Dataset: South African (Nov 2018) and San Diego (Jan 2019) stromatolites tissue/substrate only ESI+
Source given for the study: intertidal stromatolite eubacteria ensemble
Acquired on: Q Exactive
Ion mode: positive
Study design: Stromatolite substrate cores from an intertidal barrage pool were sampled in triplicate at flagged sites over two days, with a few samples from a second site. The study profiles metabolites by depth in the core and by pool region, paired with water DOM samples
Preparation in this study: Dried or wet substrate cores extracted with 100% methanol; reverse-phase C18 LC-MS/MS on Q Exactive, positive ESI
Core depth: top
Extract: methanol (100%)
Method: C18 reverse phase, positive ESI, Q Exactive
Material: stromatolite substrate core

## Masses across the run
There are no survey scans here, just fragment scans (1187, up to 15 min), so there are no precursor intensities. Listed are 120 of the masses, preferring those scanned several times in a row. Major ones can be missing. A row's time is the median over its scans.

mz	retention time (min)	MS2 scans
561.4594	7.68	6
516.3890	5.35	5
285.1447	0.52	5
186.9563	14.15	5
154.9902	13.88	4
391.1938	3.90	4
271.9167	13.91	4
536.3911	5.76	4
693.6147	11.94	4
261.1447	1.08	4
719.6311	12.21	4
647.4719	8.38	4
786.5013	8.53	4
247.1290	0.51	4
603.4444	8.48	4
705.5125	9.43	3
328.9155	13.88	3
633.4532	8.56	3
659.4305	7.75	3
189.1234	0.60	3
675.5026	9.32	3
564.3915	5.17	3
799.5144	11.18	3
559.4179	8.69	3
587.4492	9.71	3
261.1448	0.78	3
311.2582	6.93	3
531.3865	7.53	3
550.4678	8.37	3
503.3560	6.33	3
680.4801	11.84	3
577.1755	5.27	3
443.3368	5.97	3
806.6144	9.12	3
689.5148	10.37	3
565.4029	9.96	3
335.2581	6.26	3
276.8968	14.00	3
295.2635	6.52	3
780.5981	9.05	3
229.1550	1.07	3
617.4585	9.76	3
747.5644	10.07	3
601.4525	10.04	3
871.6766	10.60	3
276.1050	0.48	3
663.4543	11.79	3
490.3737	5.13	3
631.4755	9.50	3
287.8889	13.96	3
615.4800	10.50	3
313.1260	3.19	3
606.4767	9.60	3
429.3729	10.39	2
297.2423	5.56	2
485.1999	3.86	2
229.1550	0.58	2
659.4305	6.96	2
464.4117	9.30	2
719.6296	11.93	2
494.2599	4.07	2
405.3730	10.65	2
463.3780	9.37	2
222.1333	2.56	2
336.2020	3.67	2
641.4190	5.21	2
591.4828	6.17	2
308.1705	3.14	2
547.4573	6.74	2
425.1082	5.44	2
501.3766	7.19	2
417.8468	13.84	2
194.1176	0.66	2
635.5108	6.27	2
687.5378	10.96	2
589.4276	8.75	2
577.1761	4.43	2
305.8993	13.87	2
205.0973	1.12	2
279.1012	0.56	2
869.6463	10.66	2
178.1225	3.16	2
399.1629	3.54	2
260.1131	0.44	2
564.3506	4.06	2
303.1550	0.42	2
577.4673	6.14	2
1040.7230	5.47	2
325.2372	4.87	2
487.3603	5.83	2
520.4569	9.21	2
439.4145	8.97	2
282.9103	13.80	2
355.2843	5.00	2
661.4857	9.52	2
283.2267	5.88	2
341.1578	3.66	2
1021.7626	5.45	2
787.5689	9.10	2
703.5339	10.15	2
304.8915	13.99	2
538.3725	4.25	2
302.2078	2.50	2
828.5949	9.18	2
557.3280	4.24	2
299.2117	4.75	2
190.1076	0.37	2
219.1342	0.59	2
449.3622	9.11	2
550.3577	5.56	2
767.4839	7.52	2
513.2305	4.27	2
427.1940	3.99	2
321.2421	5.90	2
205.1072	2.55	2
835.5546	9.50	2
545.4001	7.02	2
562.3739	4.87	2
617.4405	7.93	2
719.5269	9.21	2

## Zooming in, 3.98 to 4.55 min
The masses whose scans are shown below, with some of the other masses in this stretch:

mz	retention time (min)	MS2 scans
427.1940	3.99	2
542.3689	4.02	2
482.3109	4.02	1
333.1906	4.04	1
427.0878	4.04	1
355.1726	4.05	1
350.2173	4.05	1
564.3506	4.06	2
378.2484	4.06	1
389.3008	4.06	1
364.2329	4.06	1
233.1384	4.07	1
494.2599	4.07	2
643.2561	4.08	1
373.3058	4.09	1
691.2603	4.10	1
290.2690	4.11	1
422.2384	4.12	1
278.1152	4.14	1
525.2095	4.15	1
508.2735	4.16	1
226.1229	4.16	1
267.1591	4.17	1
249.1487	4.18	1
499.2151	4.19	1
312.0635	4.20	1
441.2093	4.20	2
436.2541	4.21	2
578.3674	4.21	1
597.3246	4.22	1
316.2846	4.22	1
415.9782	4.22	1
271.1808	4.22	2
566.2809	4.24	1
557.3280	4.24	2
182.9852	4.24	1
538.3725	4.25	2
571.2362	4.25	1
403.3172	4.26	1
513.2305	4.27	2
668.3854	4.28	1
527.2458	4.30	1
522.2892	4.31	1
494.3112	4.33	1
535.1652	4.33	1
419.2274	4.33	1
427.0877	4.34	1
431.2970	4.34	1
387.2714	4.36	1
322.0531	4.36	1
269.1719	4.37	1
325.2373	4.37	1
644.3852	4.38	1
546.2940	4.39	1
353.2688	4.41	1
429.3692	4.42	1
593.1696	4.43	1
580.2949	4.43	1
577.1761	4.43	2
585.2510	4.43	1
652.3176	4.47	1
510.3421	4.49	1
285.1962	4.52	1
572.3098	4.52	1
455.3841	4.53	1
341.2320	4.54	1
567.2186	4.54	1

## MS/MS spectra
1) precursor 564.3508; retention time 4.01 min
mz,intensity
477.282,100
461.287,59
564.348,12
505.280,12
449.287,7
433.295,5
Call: Tentative formulas, best first: C29H51NNaO8+, score 0.49.

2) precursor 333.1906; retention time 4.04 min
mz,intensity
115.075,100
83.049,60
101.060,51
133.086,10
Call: C16H29O7+; most likely C16H28O7 as [M+H]+. No structure assigned. Estimated probability 0.98.
Assigned peaks: 83.049 C5H7O+; 101.060 C5H9O2+; 115.075 C6H11O2+; 133.086 C6H13O3+

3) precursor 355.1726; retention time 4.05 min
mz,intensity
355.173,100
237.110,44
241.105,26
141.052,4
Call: Appears at about the same time as scan 2, and the two masses fit one molecule, C16H28O7, as [M+H]+ there and [M+Na]+ here. The ion is then C16H28NaO7+.
Ranked candidates for C16H28O7 [M+Na]+: COC(=O)C(OC(=O)C(OC(=O)C(O)C(C)C)C(C)C)C(C)C, p=9%; CCCCC(O)C(=O)OC(=O)C(CCC)OC(=O)C(O)C(C)C, p=3%; something else, p=88%
Assigned peaks: 141.052 C5H10NaO3+; 237.110 C11H18NaO4+ (C5H10O3 lost); 241.105 C10H18NaO5+ (C6H10O2 lost); 355.173 C16H28NaO7+ precursor

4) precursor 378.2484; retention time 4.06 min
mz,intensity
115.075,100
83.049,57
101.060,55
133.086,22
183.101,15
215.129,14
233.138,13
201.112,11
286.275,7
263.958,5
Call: C18H36NO7+; most likely C18H32O7 as [M+NH4]+. No structure assigned. Estimated probability 0.96.
Assigned peaks: 83.049 C5H7O+; 101.060 C5H9O2+; 115.075 C6H11O2+; 133.086 C6H13O3+; 183.101 C10H15O3+; 201.112 C10H17O4+ (C8H19NO3 lost); 215.129 C11H19O4+ (C7H17NO3 lost); 233.138 C11H21O5+ (C7H15NO2 lost)

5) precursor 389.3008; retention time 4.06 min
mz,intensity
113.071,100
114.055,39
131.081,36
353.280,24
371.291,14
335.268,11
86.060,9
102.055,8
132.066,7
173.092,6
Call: C20H41N2O5+; most likely C20H40N2O5 as [M+H]+. No structure assigned. Estimated probability 0.98.
Assigned peaks: 86.060 C4H8NO+; 102.055 C4H8NO2+; 113.071 C5H9N2O+; 114.055 C5H8NO2+; 131.081 C5H11N2O2+; 132.066 C5H10NO3+; 173.092 C7H13N2O3+; 335.268 C20H35N2O2+ (3 H2O lost); 353.280 C20H37N2O3+ (2 H2O lost); 371.291 C20H39N2O4+ (H2O lost)

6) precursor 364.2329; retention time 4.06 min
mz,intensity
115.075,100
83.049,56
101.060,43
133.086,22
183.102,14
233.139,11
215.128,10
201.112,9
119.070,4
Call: C17H34NO7+; most likely C17H30O7 as [M+NH4]+. No structure assigned. Estimated probability 0.96.
Assigned peaks: 83.049 C5H7O+; 101.060 C5H9O2+; 115.075 C6H11O2+; 119.070 C5H11O3+; 133.086 C6H13O3+; 183.102 C10H15O3+; 201.112 C10H17O4+ (C7H17NO3 lost); 215.128 C11H19O4+ (C6H15NO3 lost); 233.139 C11H21O5+ (C6H13NO2 lost)

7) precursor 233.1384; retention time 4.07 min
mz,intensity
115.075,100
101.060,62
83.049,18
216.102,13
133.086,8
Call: C11H21O5+; most likely C11H20O5 as [M+H]+. No structure assigned. Estimated probability 0.94.
Assigned peaks: 83.049 C5H7O+ (C6H14O4 lost); 101.060 C5H9O2+ (C6H12O3 lost); 115.075 C6H11O2+ (C5H10O3 lost); 133.086 C6H13O3+ (C5H8O2 lost)

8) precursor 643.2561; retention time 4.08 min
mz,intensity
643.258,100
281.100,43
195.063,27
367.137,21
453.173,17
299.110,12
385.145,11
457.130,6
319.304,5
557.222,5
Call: Likely CC(O)CC(=O)OC(C)CC(=O)OC(C)CC(=O)OC(C)CC(=O)OC(C)CC(=O)OC(C)CC(=O)OC(C)CC(=O)O (C28H44O15, [M+Na]+). Estimated probability 0.78. Class: Carboxylic acids and derivatives.
Ranked candidates for C28H44O15 [M+Na]+: CC(O)CC(=O)OC(C)CC(=O)OC(C)CC(=O)OC(C)CC(=O)OC(C)CC(=O)OC(C)CC(=O)OC(C)CC(=O)O, p=78%; something else, p=22%
Assigned peaks: 195.063 C8H12NaO4+; 281.100 C12H18NaO6+; 299.110 C12H20NaO7+; 385.145 C16H26NaO9+; 453.173 C20H30NaO10+ (C8H14O5 lost); 457.130 C18H26NaO12+ (C10H18O3 lost); 643.258 C28H44NaO15+ precursor

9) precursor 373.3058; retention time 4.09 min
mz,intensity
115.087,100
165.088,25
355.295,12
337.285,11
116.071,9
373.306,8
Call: C20H41N2O4+; most likely C20H40N2O4 as [M+H]+. No structure assigned. Estimated probability 0.97.
Assigned peaks: 115.087 C5H11N2O+; 116.071 C5H10NO2+; 337.285 C20H37N2O2+ (2 H2O lost); 355.295 C20H39N2O3+ (H2O lost); 373.306 C20H41N2O4+ precursor

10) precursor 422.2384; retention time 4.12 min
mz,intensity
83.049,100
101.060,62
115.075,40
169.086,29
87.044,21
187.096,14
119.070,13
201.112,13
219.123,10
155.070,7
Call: C19H36NO9+; most likely C19H32O9 as [M+NH4]+. No structure assigned. Estimated probability 0.95.
Assigned peaks: 83.049 C5H7O+; 87.044 C4H7O2+; 101.060 C5H9O2+; 115.075 C6H11O2+; 119.070 C5H11O3+; 155.070 C8H11O3+; 169.086 C9H13O3+; 187.096 C9H15O4+; 201.112 C10H17O4+; 219.123 C10H19O5+

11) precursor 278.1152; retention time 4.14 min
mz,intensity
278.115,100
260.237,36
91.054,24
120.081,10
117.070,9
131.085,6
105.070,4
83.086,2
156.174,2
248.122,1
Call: Fragments with one fitting formula: 131.085 C10H11+, 120.081 C8H10N+, 117.070 C9H9+, 105.070 C8H9+, 91.054 C7H7+, 83.086 C6H11+. Possible markers: 120.081 (phenylalanine immonium), 91.054 (benzyl or tropylium).

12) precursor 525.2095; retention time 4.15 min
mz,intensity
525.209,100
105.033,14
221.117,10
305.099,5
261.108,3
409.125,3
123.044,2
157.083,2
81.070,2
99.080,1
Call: Ion formula probably C27H34NaO9+. Estimated probability 0.79.
Assigned peaks: 81.070 C6H9+; 99.080 C6H11O+; 105.033 C7H5O+; 123.044 C7H7O2+; 157.083 C6H14NaO3+; 221.117 C13H17O3+; 261.108 C13H18NaO4+; 305.099 C14H18NaO6+; 409.125 C21H22NaO7+ (C6H12O2 lost); 525.209 C27H34NaO9+ precursor

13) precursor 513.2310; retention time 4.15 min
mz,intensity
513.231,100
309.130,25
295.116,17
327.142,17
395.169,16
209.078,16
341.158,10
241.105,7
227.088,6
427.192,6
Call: C23H38NaO11+; most likely C23H38O11 as [M+Na]+. No structure assigned. Estimated probability 0.98.
Assigned peaks: 209.078 C9H14NaO4+; 241.105 C10H18NaO5+; 309.130 C14H22NaO6+; 327.142 C14H24NaO7+ (C9H14O4 lost); 427.192 C19H32NaO9+ (C4H6O2 lost); 513.231 C23H38NaO11+ precursor

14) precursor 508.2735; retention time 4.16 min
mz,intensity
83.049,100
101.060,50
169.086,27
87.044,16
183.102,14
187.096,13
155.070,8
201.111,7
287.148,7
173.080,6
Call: C23H42NO11+; most likely C23H38O11 as [M+NH4]+. No structure assigned. Estimated probability 0.99. Class: Carboxylic acids and derivatives.
Assigned peaks: 83.049 C5H7O+; 87.044 C4H7O2+; 101.060 C5H9O2+; 155.070 C8H11O3+; 169.086 C9H13O3+; 173.080 C8H13O4+; 183.102 C10H15O3+; 187.096 C9H15O4+; 201.111 C10H17O4+; 287.148 C14H23O6+

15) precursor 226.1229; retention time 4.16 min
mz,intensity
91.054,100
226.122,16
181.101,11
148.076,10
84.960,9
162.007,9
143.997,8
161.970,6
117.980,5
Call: Ion formula probably C15H16NO+. Estimated probability 0.82.
Assigned peaks: 91.054 C7H7+ (C8H9NO lost); 148.076 C9H10NO+ (C6H6 lost); 181.101 C14H13+ (CH3NO lost); 226.122 C15H16NO+ precursor

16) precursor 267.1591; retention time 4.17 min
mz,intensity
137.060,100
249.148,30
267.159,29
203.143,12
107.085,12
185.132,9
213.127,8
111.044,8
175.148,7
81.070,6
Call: Composition C15H23O4+; not identified further. Estimated probability 1.00.
Assigned peaks: 81.070 C6H9+ (C9H14O4 lost); 107.085 C8H11+ (C7H12O4 lost); 111.044 C6H7O2+ (C9H16O2 lost); 137.060 C8H9O2+ (C7H14O2 lost); 175.148 C13H19+ (C2H4O4 lost); 185.132 C14H17+; 203.143 C14H19O+ (CH2O2 + H2O lost); 213.127 C15H17O+ (3 H2O lost); 249.148 C15H21O3+ (H2O lost); 267.159 C15H23O4+ precursor

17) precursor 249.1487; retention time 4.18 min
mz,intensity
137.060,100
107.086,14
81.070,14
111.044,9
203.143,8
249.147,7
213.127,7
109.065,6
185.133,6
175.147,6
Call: Composition C15H21O3+; not identified further. Estimated probability 1.00.
Assigned peaks: 81.070 C6H9+ (C9H12O3 lost); 107.086 C8H11+ (C7H10O3 lost); 109.065 C7H9O+ (C8H12O2 lost); 111.044 C6H7O2+ (C9H14O lost); 137.060 C8H9O2+ (C7H12O lost); 175.147 C13H19+ (C2H2O3 lost); 185.133 C14H17+ (CH2O2 + H2O lost); 203.143 C14H19O+ (CH2O2 lost); 213.127 C15H17O+ (2 H2O lost); 249.147 C15H21O3+ precursor

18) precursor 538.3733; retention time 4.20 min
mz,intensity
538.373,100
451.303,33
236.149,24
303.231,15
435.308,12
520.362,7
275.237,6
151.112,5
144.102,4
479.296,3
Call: Mass differences fit H2O to 520.362. Fragments with one fitting formula: 151.112 C10H15O+, 144.102 C7H14NO2+. Tentative formulas, best first: C28H53NNaO7+, score 0.16.

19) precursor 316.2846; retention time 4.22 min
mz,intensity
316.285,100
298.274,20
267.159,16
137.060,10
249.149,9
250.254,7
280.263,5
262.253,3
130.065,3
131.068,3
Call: Ion formula probably C18H38NO3+.

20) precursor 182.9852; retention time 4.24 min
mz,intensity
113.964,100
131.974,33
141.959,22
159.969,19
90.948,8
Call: Likely inorganic or metal-containing ion. Estimated probability 0.80.

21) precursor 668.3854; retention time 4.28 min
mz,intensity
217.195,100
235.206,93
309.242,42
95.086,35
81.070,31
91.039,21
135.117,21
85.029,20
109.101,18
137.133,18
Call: Ion formula probably C31H58NO14+.
Assigned peaks: 81.070 C6H9+; 85.029 C4H5O2+; 91.039 C3H7O3+; 95.086 C7H11+; 109.101 C8H13+; 135.117 C10H15+; 137.133 C10H17+; 217.195 C16H25+; 235.206 C16H27O+; 309.242 C19H33O3+

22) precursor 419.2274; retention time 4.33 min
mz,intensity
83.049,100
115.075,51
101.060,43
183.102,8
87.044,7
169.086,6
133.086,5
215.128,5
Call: C20H35O9+; most likely C20H34O9 as [M+H]+. No structure assigned. Estimated probability 0.81.
Assigned peaks: 83.049 C5H7O+; 87.044 C4H7O2+; 101.060 C5H9O2+; 115.075 C6H11O2+; 133.086 C6H13O3+; 169.086 C9H13O3+; 183.102 C10H15O3+; 215.128 C11H19O4+

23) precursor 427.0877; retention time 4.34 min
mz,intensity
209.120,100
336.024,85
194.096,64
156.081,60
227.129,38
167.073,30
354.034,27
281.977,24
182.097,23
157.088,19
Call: Mass differences fit C3H9NO2 to 336.024. Fragments with one fitting formula: 156.081 C11H10N+. Tentative formulas, best first: C15H21N2NaO9P+, score 0.11.

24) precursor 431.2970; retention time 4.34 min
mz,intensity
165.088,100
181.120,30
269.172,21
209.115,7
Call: Tentative formulas, best first: C21H44NaO7+, score 0.13.

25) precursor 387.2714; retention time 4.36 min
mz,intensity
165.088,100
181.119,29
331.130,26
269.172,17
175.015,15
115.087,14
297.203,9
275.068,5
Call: Tentative formulas, best first: C17H35N6O4+, score 0.57; C19H40NaO6+, score 0.26. Top candidate: [M+H]+ of C17H34N6O4. Assuming C17H35N6O4+: assigned ions: 297.203 C13H25N6O2+, 269.172 C11H21N6O2+, 181.119 C7H13N6+, 165.088 C6H9N6+, 115.087 C5H11N2O+.

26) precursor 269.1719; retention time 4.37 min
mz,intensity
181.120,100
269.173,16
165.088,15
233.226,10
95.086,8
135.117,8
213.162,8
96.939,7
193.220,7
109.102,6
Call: Unassigned.

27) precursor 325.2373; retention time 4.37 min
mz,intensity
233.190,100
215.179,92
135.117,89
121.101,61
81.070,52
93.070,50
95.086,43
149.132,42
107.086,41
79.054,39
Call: Likely the lipid MG 16:3 (C19H32O4, [M+H]+). Estimated probability 0.88.
Assigned peaks: 79.054 C6H7+; 81.070 C6H9+; 93.070 C7H9+; 95.086 C7H11+; 107.086 C8H11+; 121.101 C9H13+; 135.117 C10H15+ (C9H18O4 lost); 149.132 C11H17+ (C8H16O4 lost); 215.179 C16H23+; 233.190 C16H25O+ (C3H8O3 lost)

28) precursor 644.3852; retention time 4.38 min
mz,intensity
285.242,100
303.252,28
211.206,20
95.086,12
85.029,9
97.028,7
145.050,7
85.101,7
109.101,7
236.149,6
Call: Ion formula probably C29H58NO14+.
Assigned peaks: 85.029 C4H5O2+; 85.101 C6H13+; 95.086 C7H11+; 97.028 C5H5O2+; 109.101 C8H13+; 145.050 C6H9O4+; 211.206 C14H27O+; 236.149 C10H22NO5+; 285.242 C17H33O3+; 303.252 C17H35O4+

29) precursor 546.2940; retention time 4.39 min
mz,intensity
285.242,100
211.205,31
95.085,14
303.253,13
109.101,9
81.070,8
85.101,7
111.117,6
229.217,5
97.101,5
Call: A weak lead: SQMG 14:0, C23H44O11S, [M+NH4]+. Estimated probability 0.67.
Assigned peaks: 81.070 C6H9+; 85.101 C6H13+; 95.085 C7H11+; 97.101 C7H13+; 109.101 C8H13+; 111.117 C8H15+; 211.205 C14H27O+; 229.217 C14H29O2+; 285.242 C17H33O3+; 303.253 C17H35O4+

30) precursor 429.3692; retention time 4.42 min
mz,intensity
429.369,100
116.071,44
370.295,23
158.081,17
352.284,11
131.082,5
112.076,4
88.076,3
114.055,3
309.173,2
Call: Ion formula probably C24H49N2O4+. Estimated probability 0.69.
Assigned peaks: 88.076 C4H10NO+; 112.076 C6H10NO+; 114.055 C5H8NO2+; 116.071 C5H10NO2+; 131.082 C5H11N2O2+; 158.081 C7H12NO3+; 352.284 C21H38NO3+; 370.295 C21H40NO4+ (C3H9N lost); 429.369 C24H49N2O4+ precursor

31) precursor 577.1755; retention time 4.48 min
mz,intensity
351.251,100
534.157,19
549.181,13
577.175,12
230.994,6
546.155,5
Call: Ion formula probably C37H25N2O5+. Another ion of the same compound would help confirm this. Much of the strong signal is not assigned to this ion.

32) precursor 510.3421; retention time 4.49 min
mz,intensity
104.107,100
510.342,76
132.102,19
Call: [M+H]+ of C28H47NO7; probably LDGCC 18:4, CCC=CCC=CCC=CCC=CCCCCC(=O)OCC(O)COC(OCC[N+](C)(C)C)C(=O)[O-] or a near isomer. Estimated probability 0.78.
Assigned peaks: 104.107 C5H14NO+; 132.102 C6H14NO2+; 510.342 C28H48NO7+ precursor

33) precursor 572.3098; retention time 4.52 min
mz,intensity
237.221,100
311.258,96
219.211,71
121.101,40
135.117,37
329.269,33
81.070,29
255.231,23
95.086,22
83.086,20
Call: Likely the lipid SQMG 16:1 (C25H46O11S, [M+NH4]+). Estimated probability 0.79.
Assigned peaks: 81.070 C6H9+; 83.086 C6H11+; 95.086 C7H11+; 121.101 C9H13+; 135.117 C10H15+; 219.211 C16H27+; 237.221 C16H29O+; 255.231 C16H31O2+; 311.258 C19H35O3+; 329.269 C19H37O4+

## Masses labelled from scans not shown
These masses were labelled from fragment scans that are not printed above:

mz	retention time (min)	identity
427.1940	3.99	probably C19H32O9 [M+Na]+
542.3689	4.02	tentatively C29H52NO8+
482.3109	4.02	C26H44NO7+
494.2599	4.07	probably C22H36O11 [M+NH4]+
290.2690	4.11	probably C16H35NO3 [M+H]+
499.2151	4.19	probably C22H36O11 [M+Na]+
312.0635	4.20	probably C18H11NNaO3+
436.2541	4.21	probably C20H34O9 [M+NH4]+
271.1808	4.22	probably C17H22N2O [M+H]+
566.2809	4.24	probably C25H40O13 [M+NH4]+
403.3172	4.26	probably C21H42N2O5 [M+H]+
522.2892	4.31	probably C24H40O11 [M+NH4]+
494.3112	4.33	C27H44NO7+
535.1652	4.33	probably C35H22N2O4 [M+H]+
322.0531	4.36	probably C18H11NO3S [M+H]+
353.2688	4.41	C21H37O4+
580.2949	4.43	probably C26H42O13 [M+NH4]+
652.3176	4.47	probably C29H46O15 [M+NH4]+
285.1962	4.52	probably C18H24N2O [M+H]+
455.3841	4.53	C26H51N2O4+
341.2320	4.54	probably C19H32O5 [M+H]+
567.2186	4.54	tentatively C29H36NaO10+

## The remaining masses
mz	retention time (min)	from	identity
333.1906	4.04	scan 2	probably C16H28O7 [M+H]+
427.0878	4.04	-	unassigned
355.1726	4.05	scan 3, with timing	probably [M+Na]+ of the molecule that gives 333.1906 (C16H28O7)
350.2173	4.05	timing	probably [M+NH4]+ of the molecule that gives 333.1906 (C16H28O7)
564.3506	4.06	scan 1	unassigned
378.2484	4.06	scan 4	probably C18H32O7 [M+NH4]+
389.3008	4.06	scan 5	probably C20H40N2O5 [M+H]+
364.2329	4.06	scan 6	probably C17H30O7 [M+NH4]+
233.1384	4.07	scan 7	probably C11H20O5 [M+H]+
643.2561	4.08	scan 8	likely CC(O)CC(=O)OC(C)CC(=O)OC(C)CC(=O)OC(C)CC(=O)OC(C)CC(=O)OC(C)CC(=O)OC(C)CC(=O)O, C28H44O15 [M+Na]+, usually a lab contaminant
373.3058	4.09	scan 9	probably C20H40N2O4 [M+H]+
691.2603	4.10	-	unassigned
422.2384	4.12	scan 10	probably C19H32O9 [M+NH4]+
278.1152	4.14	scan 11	unassigned
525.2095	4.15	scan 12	tentatively C27H34NaO9+
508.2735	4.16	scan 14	probably C23H38O11 [M+NH4]+
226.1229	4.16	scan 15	tentatively C15H16NO+
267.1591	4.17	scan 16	C15H23O4+
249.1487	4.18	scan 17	C15H21O3+
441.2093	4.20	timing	probably [M+Na]+ of the molecule that gives 436.2541 (C20H34O9)
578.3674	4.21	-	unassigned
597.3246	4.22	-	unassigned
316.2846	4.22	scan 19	tentatively C18H38NO3+
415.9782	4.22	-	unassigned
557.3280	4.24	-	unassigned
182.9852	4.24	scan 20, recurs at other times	probably an inorganic or metal-containing ion (perhaps background, or a peak's tail)
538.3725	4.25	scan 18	unassigned
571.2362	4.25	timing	probably [M+Na]+ of the molecule that gives 566.2809 (C25H40O13)
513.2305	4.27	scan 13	probably C23H38O11 [M+Na]+
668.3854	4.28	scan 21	tentatively C31H58NO14+
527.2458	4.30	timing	probably [M+Na]+ of the molecule that gives 522.2892 (C24H40O11)
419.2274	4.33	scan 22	probably C20H34O9 [M+H]+
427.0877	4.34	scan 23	unassigned
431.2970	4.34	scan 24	unassigned
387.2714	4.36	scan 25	unassigned
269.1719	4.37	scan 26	unassigned
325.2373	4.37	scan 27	likely MG 16:3, C19H32O4 [M+H]+
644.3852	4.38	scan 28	tentatively C29H58NO14+
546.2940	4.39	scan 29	tentatively SQMG 14:0, C23H44O11S [M+NH4]+
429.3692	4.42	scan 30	tentatively C24H49N2O4+
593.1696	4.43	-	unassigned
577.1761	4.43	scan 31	tentatively C37H25N2O5+ (the spectrum may be mixed)
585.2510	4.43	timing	probably [M+Na]+ of the molecule that gives 580.2949 (C26H42O13)
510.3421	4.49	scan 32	likely LDGCC 18:4 or an isomer, C28H47NO7 [M+H]+
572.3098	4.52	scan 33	likely SQMG 16:1, C25H46O11S [M+NH4]+

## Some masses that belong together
- At 4.04 min, 3 masses probably come from one molecule, C16H28O7: 333.1906 [M+H]+, 355.1726 [M+Na]+ and 350.2173 [M+NH4]+.
- At 4.21 min, 2 masses probably come from one molecule, C20H34O9: 436.2541 [M+NH4]+ and 441.2093 [M+Na]+.
- At 4.24 min, 2 masses probably come from one molecule, C25H40O13: 566.2809 [M+NH4]+ and 571.2362 [M+Na]+.
- At 4.31 min, 2 masses probably come from one molecule, C24H40O11: 522.2892 [M+NH4]+ and 527.2458 [M+Na]+.
- At 4.43 min, 2 masses probably come from one molecule, C26H42O13: 580.2949 [M+NH4]+ and 585.2510 [M+Na]+.